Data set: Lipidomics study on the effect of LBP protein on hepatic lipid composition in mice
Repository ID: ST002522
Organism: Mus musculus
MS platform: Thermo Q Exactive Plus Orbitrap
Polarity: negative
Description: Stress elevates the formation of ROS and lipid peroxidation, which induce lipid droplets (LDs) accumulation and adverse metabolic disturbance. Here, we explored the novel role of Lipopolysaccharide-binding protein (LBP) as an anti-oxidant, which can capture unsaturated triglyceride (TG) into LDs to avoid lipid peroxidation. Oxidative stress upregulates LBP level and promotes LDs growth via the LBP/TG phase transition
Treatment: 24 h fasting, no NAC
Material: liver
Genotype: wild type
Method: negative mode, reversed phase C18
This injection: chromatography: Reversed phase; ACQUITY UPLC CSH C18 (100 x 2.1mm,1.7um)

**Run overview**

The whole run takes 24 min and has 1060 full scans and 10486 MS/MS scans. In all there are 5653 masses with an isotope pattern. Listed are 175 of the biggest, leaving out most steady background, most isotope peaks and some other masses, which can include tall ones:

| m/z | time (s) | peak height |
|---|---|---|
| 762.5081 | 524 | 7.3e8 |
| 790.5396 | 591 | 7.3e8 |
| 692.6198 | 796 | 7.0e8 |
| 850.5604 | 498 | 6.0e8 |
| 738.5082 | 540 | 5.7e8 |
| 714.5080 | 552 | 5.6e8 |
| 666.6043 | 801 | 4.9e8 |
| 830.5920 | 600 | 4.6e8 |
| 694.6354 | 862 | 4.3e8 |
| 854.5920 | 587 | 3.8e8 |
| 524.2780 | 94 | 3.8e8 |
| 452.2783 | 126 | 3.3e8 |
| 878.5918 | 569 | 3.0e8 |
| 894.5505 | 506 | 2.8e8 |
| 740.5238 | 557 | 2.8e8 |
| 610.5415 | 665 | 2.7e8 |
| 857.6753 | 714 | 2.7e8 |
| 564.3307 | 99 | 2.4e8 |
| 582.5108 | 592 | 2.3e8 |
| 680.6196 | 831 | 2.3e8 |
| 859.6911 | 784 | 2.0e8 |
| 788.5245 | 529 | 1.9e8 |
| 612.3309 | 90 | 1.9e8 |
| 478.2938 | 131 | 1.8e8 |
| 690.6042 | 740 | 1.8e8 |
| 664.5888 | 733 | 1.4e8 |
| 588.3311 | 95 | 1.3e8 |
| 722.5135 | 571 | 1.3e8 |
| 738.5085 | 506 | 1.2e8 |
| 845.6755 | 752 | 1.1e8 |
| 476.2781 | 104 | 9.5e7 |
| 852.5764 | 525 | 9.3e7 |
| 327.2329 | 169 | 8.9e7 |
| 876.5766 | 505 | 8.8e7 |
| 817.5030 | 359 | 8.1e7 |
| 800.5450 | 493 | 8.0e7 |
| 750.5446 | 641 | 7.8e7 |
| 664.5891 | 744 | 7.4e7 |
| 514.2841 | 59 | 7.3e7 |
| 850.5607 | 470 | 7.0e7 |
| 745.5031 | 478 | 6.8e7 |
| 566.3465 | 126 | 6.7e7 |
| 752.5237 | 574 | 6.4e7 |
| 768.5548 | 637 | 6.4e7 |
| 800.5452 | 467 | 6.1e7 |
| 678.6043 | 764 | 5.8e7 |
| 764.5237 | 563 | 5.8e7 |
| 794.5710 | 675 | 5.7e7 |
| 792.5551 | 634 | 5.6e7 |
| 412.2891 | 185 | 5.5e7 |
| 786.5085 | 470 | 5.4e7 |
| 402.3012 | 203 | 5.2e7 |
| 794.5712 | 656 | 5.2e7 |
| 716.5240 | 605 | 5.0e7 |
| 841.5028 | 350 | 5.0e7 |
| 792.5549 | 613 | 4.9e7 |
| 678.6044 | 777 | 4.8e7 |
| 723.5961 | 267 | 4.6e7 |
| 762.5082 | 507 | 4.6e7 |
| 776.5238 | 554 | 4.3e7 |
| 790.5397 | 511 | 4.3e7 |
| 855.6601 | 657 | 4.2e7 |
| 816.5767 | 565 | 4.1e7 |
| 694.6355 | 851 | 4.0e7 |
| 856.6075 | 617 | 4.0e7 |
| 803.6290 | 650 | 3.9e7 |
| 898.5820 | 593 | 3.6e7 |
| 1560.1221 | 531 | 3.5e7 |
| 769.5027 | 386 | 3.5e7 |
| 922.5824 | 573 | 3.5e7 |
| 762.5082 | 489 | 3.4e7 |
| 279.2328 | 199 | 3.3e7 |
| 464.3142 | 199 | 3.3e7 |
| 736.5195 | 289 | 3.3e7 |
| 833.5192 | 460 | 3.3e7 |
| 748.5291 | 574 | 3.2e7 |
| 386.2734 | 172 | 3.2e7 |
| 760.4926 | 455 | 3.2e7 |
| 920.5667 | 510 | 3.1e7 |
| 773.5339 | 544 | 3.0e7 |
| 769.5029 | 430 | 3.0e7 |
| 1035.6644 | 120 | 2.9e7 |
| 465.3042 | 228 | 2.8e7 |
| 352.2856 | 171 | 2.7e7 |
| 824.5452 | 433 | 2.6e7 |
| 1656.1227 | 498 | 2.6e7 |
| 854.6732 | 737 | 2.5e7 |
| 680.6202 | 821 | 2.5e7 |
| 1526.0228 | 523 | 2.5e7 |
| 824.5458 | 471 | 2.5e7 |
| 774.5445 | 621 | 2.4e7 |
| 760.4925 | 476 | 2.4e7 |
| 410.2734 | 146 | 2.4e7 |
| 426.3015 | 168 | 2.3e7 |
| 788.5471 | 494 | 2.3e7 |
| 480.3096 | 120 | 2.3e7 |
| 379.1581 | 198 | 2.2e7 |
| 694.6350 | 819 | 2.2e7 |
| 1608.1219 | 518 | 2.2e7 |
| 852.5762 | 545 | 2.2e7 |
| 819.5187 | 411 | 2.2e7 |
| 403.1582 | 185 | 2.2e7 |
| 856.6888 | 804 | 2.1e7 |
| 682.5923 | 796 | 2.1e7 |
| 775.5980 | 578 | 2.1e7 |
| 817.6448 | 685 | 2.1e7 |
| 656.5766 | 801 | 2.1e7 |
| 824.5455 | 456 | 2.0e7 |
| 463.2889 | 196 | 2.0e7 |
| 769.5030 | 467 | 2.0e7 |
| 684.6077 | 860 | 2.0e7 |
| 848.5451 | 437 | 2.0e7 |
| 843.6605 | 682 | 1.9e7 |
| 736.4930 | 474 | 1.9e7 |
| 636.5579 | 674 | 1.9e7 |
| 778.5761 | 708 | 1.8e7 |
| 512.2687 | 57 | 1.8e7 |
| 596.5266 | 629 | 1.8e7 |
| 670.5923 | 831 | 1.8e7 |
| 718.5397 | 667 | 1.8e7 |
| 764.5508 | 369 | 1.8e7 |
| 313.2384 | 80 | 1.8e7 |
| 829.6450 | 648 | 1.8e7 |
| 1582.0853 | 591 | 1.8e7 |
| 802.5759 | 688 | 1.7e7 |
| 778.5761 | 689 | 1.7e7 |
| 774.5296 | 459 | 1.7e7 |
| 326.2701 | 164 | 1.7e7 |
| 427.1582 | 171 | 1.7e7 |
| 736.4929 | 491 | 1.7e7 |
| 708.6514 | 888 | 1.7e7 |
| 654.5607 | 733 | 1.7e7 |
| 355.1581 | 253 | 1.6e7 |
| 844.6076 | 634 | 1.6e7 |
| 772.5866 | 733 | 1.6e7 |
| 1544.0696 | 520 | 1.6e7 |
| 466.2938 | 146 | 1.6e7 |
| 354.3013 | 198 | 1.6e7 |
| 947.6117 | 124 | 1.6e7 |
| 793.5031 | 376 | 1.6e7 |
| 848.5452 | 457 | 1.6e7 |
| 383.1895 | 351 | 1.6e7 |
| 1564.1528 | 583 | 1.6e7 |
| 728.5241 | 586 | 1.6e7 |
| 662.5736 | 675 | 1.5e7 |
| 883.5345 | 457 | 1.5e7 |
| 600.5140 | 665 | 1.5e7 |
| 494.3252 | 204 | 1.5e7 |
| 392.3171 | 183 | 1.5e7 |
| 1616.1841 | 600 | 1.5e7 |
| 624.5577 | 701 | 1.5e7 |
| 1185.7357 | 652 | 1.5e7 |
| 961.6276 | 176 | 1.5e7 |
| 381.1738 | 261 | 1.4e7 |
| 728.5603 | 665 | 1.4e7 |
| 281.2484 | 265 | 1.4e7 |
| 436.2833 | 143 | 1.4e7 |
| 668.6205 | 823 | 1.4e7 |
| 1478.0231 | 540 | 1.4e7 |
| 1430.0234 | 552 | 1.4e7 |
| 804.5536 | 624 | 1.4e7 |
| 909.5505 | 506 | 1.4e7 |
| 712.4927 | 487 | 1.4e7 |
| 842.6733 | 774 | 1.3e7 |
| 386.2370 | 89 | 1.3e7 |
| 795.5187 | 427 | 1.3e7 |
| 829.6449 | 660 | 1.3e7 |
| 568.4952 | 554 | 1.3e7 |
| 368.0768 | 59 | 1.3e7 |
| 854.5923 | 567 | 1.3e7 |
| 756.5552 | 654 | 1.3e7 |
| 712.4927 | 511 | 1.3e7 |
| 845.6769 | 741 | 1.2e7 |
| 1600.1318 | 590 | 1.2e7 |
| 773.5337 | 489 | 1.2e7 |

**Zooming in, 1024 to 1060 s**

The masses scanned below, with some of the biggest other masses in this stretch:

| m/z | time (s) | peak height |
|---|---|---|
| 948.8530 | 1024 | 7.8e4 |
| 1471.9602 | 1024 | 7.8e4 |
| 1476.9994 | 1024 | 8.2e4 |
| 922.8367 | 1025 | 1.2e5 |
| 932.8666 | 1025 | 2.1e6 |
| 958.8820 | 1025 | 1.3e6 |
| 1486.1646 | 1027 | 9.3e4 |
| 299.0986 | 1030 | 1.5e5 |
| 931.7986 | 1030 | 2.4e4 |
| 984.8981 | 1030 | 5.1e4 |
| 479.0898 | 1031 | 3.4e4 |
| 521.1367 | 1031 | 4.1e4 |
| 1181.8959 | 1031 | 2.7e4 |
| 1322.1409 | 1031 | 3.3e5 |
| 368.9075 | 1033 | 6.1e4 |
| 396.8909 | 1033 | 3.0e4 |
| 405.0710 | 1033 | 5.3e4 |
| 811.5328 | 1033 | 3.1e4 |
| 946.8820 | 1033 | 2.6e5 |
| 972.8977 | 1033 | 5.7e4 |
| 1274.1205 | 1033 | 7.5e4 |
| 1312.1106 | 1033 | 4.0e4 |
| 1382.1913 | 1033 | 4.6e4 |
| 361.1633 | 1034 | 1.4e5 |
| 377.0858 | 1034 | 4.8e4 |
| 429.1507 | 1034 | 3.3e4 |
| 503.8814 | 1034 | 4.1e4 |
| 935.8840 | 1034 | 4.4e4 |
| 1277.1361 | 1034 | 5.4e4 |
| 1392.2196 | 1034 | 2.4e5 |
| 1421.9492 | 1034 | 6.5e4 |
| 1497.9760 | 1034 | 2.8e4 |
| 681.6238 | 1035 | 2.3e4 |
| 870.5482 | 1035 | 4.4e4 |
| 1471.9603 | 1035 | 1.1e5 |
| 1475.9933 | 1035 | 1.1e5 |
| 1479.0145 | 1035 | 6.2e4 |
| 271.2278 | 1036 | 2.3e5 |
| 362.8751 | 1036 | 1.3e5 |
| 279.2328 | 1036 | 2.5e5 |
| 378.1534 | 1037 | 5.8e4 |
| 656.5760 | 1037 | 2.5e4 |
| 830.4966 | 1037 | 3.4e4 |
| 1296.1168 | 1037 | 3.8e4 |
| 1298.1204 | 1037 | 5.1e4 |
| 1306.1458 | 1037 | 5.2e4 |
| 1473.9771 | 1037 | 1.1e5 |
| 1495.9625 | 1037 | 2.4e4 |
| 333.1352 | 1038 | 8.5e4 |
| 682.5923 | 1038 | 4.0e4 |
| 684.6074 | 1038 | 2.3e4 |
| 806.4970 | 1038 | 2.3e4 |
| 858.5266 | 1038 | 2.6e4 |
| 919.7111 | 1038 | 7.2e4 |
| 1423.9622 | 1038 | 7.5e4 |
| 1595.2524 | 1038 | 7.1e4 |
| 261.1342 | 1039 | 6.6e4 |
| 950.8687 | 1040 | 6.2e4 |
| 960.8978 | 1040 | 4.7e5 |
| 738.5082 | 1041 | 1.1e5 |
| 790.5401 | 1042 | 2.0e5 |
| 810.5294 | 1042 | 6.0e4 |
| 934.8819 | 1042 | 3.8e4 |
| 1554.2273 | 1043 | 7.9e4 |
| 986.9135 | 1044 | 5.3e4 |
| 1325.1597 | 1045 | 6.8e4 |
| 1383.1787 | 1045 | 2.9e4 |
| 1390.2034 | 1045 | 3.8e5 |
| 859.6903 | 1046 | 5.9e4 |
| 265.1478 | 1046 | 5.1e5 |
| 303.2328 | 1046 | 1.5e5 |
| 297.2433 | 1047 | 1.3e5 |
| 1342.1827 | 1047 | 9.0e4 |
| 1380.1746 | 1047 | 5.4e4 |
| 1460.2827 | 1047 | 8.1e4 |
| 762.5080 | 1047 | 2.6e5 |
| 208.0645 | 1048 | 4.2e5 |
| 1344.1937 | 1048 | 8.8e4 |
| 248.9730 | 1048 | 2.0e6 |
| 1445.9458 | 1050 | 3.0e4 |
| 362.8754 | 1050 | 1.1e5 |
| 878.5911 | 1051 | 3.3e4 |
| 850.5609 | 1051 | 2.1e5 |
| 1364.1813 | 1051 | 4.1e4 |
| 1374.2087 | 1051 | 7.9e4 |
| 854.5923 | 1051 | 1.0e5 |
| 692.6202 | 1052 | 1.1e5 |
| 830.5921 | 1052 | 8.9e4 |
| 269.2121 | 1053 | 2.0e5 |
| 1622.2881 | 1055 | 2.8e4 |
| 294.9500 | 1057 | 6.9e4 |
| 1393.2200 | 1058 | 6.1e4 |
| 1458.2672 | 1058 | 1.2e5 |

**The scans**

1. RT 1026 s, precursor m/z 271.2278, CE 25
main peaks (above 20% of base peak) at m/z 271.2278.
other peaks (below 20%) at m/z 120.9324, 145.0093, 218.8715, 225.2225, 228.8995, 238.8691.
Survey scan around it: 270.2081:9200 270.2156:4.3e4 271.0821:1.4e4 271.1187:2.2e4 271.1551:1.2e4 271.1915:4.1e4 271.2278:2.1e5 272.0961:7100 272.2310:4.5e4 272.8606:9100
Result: Best ion formula, uncertain: C16H31O3-.

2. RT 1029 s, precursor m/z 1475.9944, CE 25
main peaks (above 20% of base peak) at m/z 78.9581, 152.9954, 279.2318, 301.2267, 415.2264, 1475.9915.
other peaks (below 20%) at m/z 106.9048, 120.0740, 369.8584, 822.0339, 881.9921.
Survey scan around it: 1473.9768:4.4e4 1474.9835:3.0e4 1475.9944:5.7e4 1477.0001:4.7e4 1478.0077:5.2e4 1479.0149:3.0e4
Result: A weak lead: CL 74:8, C83H146O17P2, [M-H]-. This scan alone may not settle the call.
Peak formulas, by exact mass:
1475.9915: C83H145O17P2- (precursor)
415.2264: C28H31O3-
279.2318: C18H31O2-
152.9954: C3H6O5P-
78.9581: O3P-

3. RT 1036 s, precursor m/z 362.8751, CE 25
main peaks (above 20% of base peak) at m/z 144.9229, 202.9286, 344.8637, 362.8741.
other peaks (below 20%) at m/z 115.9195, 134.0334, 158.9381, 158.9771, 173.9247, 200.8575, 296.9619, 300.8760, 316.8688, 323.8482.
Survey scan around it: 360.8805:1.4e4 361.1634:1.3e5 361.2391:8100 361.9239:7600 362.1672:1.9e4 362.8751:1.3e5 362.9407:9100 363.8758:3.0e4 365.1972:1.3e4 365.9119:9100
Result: Reads as inorganic or metal-containing ion.

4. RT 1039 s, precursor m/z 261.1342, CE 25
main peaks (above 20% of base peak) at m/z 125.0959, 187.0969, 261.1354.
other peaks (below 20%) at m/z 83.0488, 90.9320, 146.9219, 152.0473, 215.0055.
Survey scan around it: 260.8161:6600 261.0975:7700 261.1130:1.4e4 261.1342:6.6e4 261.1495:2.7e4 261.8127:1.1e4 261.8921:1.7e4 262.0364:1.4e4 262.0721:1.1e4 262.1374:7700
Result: Best ion formula, uncertain: C12H21O6-.
Peak formulas, by exact mass:
261.1354: C12H21O6- (precursor)
187.0969: C9H15O4- loss of C3H6O2

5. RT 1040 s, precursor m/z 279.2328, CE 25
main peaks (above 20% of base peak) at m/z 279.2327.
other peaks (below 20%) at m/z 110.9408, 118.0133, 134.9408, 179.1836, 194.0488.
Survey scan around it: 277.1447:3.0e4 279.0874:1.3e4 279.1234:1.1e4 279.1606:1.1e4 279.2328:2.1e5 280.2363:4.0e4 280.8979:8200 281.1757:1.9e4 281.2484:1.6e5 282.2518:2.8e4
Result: Best ion formula, uncertain: C18H31O2-. May be an in-source fragment.

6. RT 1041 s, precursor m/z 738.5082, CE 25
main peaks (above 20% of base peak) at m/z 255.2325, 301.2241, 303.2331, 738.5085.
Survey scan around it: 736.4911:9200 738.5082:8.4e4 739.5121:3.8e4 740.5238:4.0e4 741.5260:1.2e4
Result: C41H73NO8P-; most likely C41H74NO8P as [M-H]-. No structure assigned. Likely class: Glycerophospholipids.
Peak formulas, by exact mass:
738.5085: C41H73NO8P- (precursor)
303.2331: C20H31O2-
255.2325: C16H31O2-

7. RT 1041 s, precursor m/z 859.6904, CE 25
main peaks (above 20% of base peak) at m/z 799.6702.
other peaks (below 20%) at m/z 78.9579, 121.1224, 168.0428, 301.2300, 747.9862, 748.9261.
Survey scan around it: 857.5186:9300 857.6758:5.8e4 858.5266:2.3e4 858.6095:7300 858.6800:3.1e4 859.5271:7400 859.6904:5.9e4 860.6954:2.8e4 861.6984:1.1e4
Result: [M+HCOO]- of SM 42:1;O2, C47H95N2O6P (rule-based lipid annotation).
Peak formulas, by exact mass:
799.6702: C46H92N2O6P- loss of C2H4O2
168.0428: C4H11NO4P-

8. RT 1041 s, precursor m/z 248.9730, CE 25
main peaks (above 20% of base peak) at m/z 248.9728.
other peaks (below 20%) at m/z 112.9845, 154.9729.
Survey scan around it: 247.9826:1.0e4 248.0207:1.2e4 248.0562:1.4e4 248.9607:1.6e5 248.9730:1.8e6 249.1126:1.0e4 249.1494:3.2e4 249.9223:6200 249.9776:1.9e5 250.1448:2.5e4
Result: Reads as inorganic or metal-containing ion. This scan alone may not settle the call.

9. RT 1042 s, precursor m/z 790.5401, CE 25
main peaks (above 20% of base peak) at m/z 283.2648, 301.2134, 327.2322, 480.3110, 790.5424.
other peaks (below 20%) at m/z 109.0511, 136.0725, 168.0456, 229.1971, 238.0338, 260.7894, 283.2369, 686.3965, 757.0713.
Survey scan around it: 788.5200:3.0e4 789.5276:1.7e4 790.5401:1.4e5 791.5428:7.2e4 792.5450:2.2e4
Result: C45H77NO8P-; most likely C45H78NO8P as [M-H]-. No structure assigned. Likely class: Glycerophospholipids.
Peak formulas, by exact mass:
790.5424: C45H77NO8P- (precursor)
480.3110: C30H42NO4-
327.2322: C22H31O2-
283.2648: C18H35O2-
168.0456: C11H6NO-
109.0511: C3H9O4-

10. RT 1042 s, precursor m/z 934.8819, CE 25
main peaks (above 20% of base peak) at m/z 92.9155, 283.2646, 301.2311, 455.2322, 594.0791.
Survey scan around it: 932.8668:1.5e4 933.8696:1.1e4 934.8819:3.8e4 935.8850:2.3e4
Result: Best ion formula, uncertain: C59H116NO6-. Some main peaks are unassigned, so the spectrum may be mixed.

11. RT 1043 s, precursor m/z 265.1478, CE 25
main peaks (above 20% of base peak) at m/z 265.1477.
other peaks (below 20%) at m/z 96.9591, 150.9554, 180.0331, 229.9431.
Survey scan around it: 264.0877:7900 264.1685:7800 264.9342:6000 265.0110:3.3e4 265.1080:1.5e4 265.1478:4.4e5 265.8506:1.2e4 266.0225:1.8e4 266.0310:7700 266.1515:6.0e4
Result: Best ion formula, uncertain: C12H25O4S-.

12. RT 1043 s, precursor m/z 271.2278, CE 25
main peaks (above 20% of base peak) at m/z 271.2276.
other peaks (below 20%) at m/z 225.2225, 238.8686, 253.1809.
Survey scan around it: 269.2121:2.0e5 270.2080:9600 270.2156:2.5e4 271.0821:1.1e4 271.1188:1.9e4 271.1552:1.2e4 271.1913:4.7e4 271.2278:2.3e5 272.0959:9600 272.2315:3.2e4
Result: Best ion formula, uncertain: C16H31O3-. This scan alone may not settle the call.

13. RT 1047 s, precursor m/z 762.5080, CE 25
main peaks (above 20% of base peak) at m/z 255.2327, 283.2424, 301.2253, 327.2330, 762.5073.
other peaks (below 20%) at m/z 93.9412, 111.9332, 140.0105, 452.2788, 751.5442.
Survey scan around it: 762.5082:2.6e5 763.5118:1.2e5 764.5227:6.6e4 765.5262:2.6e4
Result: The fragments point to phosphatidylethanolamine: PE 16:0_22:6, C43H74NO8P, [M-H]-.
Peak formulas, by exact mass:
762.5073: C43H73NO8P- (precursor)
452.2788: C21H43NO7P-
327.2330: C22H31O2-
283.2424: C21H31-
255.2327: C16H31O2-

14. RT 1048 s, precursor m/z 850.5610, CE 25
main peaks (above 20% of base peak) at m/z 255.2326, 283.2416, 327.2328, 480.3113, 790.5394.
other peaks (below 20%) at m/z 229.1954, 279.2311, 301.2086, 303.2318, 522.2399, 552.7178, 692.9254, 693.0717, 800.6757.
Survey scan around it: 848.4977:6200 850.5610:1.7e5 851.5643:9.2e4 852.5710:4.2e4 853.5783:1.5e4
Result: The fragments point to phosphatidylcholine: PC 16:0_22:6, C46H80NO8P, [M+HCOO]-.
Peak formulas, by exact mass:
790.5394: C45H77NO8P- loss of C2H4O2
480.3113: C30H42NO4-
327.2328: C22H31O2-
303.2318: C20H31O2-
255.2326: C16H31O2-
229.1954: C17H25-

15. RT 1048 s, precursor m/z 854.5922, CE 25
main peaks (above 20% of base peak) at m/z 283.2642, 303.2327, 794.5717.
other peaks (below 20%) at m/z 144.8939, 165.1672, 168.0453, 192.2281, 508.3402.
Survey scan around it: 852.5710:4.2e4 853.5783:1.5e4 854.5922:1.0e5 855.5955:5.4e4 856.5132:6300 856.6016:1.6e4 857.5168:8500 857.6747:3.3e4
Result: Lipid: PC 18:0_20:4 (C46H84NO8P, [M+HCOO]-).
Peak formulas, by exact mass:
794.5717: C45H81NO8P- loss of C2H4O2
508.3402: C25H51NO7P-
303.2327: C20H31O2-
283.2642: C18H35O2-
168.0453: C11H6NO-

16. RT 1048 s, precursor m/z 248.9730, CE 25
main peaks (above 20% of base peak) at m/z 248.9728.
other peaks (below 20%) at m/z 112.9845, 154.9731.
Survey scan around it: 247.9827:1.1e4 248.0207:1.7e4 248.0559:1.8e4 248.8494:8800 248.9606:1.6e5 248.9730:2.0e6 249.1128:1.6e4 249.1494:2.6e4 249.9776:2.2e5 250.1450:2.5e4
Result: Reads as inorganic or metal-containing ion. This scan alone may not settle the call.

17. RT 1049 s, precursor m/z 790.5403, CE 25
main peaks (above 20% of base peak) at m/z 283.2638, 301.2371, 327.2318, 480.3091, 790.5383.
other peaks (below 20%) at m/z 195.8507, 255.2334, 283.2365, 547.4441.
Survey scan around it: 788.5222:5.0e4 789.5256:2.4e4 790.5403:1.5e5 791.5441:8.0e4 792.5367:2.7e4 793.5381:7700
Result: C45H77NO8P-; most likely C45H78NO8P as [M-H]-. No structure assigned. Likely class: Glycerophospholipids.
Peak formulas, by exact mass:
790.5383: C45H77NO8P- (precursor)
480.3091: C23H47NO7P-
327.2318: C22H31O2-
283.2638: C18H35O2-
255.2334: C16H31O2-

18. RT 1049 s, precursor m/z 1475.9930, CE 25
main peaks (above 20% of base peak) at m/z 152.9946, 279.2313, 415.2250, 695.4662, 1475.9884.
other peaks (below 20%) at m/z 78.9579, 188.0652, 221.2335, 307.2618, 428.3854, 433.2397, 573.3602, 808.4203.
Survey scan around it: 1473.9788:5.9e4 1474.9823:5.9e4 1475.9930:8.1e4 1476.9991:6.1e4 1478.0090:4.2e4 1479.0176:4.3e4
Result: Best ion formula, uncertain: C83H145O17P2-. This scan alone may not settle the call.

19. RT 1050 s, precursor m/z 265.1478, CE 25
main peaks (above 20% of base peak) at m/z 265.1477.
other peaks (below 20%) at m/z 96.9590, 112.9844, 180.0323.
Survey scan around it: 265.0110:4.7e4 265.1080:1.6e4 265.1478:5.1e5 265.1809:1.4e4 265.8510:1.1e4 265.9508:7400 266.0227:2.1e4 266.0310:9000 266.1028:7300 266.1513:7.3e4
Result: Best ion formula, uncertain: C12H25O4S-.

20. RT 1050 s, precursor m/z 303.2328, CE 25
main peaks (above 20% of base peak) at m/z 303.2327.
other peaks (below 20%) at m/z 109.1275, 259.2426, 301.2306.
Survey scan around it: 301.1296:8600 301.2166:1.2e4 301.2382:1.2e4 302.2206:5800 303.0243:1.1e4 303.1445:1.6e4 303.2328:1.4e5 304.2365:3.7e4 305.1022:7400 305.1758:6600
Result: Ion formula C20H31O2-; adduct and structure open. May be an in-source fragment.
Peak formulas, by exact mass:
259.2426: C19H31- loss of CO2

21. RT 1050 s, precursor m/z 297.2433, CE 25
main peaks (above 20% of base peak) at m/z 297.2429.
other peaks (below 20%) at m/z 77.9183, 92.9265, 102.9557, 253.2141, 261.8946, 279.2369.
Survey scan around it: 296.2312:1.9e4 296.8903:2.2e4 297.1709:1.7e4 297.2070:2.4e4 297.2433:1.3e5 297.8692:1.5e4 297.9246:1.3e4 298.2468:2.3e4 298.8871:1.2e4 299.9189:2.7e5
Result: Best ion formula, uncertain: C18H33O3-. This scan alone may not settle the call.

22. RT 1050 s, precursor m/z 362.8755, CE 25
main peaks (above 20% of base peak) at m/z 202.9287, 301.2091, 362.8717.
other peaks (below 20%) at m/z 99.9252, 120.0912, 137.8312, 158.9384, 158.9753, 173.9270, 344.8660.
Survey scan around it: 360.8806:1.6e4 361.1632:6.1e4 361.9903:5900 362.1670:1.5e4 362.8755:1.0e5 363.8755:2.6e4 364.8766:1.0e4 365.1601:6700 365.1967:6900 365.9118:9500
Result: Reads as inorganic or metal-containing ion.

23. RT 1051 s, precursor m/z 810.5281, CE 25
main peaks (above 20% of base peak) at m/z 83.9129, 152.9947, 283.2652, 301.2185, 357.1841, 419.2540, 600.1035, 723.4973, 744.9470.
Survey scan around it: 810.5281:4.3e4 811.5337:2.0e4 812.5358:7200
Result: Best ion formula, uncertain: C44H77NO10P-.

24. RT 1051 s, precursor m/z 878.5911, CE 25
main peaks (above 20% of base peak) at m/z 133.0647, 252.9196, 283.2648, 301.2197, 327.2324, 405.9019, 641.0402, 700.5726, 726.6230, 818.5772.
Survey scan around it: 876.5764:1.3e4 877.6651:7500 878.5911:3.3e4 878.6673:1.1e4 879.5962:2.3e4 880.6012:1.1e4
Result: Best ion formula, uncertain: C49H85NO10P-.

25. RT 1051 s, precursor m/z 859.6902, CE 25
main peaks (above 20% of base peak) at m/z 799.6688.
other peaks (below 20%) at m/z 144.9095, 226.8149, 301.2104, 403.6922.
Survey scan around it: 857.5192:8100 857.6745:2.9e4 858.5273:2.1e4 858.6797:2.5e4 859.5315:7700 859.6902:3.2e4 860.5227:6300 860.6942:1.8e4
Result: A weak lead: PE-Cer 44:1;O2, C46H93N2O6P, [M+CH3COO]-.
Peak formulas, by exact mass:
799.6688: C46H92N2O6P- loss of C2H4O2

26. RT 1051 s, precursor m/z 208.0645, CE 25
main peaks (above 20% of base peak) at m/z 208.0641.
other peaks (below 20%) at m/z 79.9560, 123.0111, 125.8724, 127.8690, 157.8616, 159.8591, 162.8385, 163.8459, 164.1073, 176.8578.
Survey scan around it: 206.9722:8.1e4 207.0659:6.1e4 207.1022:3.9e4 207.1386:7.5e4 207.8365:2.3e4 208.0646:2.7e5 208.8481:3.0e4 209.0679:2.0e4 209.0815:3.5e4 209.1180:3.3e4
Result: Reads as inorganic or metal-containing ion.

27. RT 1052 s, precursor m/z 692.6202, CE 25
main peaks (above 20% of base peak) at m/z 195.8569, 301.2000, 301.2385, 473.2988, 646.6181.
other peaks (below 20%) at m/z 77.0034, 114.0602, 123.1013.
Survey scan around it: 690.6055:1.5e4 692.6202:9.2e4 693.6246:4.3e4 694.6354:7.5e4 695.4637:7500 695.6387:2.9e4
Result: Best ion formula, uncertain: C43H82NO5-. This scan alone may not settle the call.

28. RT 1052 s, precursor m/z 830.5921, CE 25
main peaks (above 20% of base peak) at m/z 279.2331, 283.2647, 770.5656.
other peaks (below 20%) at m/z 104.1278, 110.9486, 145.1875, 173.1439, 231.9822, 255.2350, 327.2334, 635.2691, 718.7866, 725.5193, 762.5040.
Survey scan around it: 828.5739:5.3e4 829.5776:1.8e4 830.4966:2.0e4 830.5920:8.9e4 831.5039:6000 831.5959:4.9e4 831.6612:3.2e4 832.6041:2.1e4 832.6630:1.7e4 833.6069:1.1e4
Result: Level 3: PC 18:0_18:2 | C44H84NO8P | [M+HCOO]-.
Peak formulas, by exact mass:
327.2334: C22H31O2-
283.2647: C18H35O2-
279.2331: C18H31O2-

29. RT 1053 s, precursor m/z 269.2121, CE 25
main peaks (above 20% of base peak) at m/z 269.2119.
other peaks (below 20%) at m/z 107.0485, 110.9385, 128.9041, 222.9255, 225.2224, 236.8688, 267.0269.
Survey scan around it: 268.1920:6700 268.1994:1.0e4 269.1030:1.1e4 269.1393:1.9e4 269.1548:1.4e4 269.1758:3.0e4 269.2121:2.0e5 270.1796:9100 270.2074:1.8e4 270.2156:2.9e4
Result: Best ion formula, uncertain: C16H29O3-.

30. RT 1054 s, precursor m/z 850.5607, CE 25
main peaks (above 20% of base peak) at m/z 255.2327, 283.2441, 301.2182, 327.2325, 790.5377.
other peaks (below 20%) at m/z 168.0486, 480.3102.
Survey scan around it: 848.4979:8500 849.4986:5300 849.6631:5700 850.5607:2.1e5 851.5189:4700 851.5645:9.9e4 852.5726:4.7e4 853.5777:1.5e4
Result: [M+HCOO]- of PC 16:0_22:6, C46H80NO8P (rule-based lipid annotation).
Peak formulas, by exact mass:
790.5377: C45H77NO8P- loss of C2H4O2
327.2325: C22H31O2-
255.2327: C16H31O2-

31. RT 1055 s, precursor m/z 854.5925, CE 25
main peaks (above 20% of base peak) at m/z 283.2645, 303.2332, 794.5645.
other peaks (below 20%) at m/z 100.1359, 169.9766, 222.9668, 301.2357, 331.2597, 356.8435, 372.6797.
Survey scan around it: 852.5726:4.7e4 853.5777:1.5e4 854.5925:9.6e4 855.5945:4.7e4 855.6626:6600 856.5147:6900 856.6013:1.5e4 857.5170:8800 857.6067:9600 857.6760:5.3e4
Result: Probably PC 38:4, C46H84NO8P, as [M+HCOO]-. This scan alone may not settle the call.
Peak formulas, by exact mass:
303.2332: C20H31O2-
283.2645: C18H35O2-

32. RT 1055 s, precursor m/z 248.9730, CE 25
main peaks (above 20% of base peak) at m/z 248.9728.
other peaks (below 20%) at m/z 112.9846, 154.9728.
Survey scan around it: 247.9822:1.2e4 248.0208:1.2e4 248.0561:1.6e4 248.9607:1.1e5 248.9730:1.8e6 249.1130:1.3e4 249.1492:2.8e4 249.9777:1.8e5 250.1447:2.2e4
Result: Reads as inorganic or metal-containing ion. This scan alone may not settle the call.

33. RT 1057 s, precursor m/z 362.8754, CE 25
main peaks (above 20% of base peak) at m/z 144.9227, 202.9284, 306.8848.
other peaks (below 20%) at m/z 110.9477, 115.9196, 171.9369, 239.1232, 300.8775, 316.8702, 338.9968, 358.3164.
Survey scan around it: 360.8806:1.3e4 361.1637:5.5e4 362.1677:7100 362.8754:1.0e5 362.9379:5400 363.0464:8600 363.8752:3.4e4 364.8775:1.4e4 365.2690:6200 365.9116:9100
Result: Reads as inorganic or metal-containing ion.

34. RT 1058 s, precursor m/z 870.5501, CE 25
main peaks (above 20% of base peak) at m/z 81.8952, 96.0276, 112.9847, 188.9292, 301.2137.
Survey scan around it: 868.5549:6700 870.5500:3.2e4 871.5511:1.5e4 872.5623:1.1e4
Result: Best ion formula, uncertain: C46H81NO12P-. This ion alone may not settle the call. Some main peaks are unassigned, so the spectrum may be mixed.

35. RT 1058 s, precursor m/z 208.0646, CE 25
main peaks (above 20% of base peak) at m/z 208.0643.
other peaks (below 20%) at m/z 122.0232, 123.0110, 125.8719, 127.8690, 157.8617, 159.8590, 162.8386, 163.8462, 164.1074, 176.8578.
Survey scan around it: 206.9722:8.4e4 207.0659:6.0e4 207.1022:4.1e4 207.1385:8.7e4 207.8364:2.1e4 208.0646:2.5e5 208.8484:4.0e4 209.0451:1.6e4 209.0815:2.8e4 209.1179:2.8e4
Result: Reads as inorganic or metal-containing ion.

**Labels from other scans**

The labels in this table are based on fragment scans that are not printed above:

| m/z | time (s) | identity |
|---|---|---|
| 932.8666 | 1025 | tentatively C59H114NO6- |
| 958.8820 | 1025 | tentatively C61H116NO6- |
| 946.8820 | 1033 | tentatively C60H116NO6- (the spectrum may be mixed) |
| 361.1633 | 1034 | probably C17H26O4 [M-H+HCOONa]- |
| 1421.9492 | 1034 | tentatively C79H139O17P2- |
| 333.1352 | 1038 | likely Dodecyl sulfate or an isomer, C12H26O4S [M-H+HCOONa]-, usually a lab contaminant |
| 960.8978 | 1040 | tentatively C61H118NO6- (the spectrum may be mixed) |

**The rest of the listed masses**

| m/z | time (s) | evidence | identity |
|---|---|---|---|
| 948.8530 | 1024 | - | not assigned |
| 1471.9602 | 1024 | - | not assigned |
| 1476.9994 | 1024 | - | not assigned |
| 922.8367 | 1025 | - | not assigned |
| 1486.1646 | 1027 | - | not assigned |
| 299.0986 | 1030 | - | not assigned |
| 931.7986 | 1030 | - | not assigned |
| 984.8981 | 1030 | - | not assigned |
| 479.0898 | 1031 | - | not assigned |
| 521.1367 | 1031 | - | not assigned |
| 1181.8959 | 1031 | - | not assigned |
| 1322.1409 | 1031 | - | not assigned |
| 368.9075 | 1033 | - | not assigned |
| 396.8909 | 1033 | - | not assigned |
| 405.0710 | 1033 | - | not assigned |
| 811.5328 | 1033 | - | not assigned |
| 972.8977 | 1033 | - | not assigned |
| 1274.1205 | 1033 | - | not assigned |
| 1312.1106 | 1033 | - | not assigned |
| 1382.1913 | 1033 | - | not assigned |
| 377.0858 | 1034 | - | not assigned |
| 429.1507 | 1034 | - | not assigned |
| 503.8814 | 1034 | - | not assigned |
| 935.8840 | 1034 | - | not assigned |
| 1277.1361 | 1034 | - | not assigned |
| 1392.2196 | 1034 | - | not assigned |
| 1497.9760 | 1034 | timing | probably [M+Na-2H]- of the molecule that gives 1475.9933 (tentatively CL 74:8) |
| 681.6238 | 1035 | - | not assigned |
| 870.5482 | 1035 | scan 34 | tentatively C46H81NO12P- (the spectrum may be mixed) |
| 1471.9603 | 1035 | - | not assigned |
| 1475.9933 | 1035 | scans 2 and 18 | tentatively CL 74:8, C83H146O17P2 [M-H]- |
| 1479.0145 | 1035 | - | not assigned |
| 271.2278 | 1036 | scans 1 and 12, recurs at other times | tentatively C16H31O3- (perhaps background, or a peak's tail) |
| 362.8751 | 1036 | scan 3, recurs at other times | probably an inorganic or metal-containing ion (perhaps background, or a peak's tail) |
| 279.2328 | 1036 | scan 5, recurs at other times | tentatively C18H31O2- (perhaps background, or a peak's tail) |
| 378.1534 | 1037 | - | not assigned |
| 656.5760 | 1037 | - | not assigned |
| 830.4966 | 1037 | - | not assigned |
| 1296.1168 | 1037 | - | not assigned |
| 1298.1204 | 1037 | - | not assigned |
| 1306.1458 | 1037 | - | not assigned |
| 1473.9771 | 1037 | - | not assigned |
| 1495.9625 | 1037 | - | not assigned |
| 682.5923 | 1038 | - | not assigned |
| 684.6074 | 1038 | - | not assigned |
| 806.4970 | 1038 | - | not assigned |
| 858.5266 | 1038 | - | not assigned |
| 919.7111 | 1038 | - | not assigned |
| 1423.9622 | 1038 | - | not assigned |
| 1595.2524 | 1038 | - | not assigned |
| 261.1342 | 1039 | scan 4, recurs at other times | tentatively C12H21O6- (perhaps background, or a peak's tail) |
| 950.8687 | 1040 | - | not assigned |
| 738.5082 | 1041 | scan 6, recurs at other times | probably C41H74NO8P [M-H]- (perhaps background, or a peak's tail) |
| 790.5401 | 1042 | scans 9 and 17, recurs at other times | probably C45H78NO8P [M-H]- (perhaps background, or a peak's tail) |
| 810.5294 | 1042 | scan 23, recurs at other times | tentatively C44H77NO10P- (perhaps background, or a peak's tail) |
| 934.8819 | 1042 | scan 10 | tentatively C59H116NO6- (the spectrum may be mixed) |
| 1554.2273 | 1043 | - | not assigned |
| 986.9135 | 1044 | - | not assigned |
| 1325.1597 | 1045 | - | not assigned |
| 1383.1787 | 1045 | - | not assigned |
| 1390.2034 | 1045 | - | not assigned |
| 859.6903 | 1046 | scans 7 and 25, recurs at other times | SM 42:1;O2, C47H95N2O6P [M+HCOO]- (perhaps background, or a peak's tail) |
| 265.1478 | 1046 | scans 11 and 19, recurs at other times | tentatively C12H25O4S- (perhaps background, or a peak's tail) |
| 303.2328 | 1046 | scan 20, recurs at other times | C20H31O2- (perhaps background, or a peak's tail) |
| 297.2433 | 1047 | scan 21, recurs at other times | tentatively C18H33O3- (perhaps background, or a peak's tail) |
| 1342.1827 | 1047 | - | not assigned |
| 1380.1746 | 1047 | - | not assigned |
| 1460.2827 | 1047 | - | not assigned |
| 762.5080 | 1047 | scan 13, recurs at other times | PE 16:0_22:6, C43H74NO8P [M-H]- (perhaps background, or a peak's tail) |
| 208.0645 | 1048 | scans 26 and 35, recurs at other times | probably an inorganic or metal-containing ion (perhaps background, or a peak's tail) |
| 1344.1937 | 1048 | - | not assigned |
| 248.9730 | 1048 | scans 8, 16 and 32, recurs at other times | probably an inorganic or metal-containing ion (perhaps background, or a peak's tail) |
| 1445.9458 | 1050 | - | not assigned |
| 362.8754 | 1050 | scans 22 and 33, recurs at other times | probably an inorganic or metal-containing ion (perhaps background, or a peak's tail) |
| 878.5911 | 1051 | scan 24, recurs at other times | tentatively C49H85NO10P- (perhaps background, or a peak's tail) |
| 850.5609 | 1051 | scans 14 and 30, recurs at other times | PC 16:0_22:6, C46H80NO8P [M+HCOO]- (perhaps background, or a peak's tail) |
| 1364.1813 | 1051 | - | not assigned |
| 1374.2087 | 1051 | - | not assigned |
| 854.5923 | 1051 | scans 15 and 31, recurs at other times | PC 18:0_20:4, C46H84NO8P [M+HCOO]- (perhaps background, or a peak's tail) |
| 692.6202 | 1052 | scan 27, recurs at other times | tentatively C43H82NO5- (perhaps background, or a peak's tail) |
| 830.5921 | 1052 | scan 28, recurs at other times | PC 18:0_18:2, C44H84NO8P [M+HCOO]- (perhaps background, or a peak's tail) |
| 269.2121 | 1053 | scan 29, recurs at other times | tentatively C16H29O3- (perhaps background, or a peak's tail) |
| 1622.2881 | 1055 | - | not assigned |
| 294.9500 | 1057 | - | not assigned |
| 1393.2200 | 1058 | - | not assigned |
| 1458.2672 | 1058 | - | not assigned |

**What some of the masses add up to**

- At 1035 s, 2 masses probably come from one molecule, tentatively CL 74:8 (C83H146O17P2): 1475.9933 [M-H]- and 1497.9760 [M+Na-2H]-.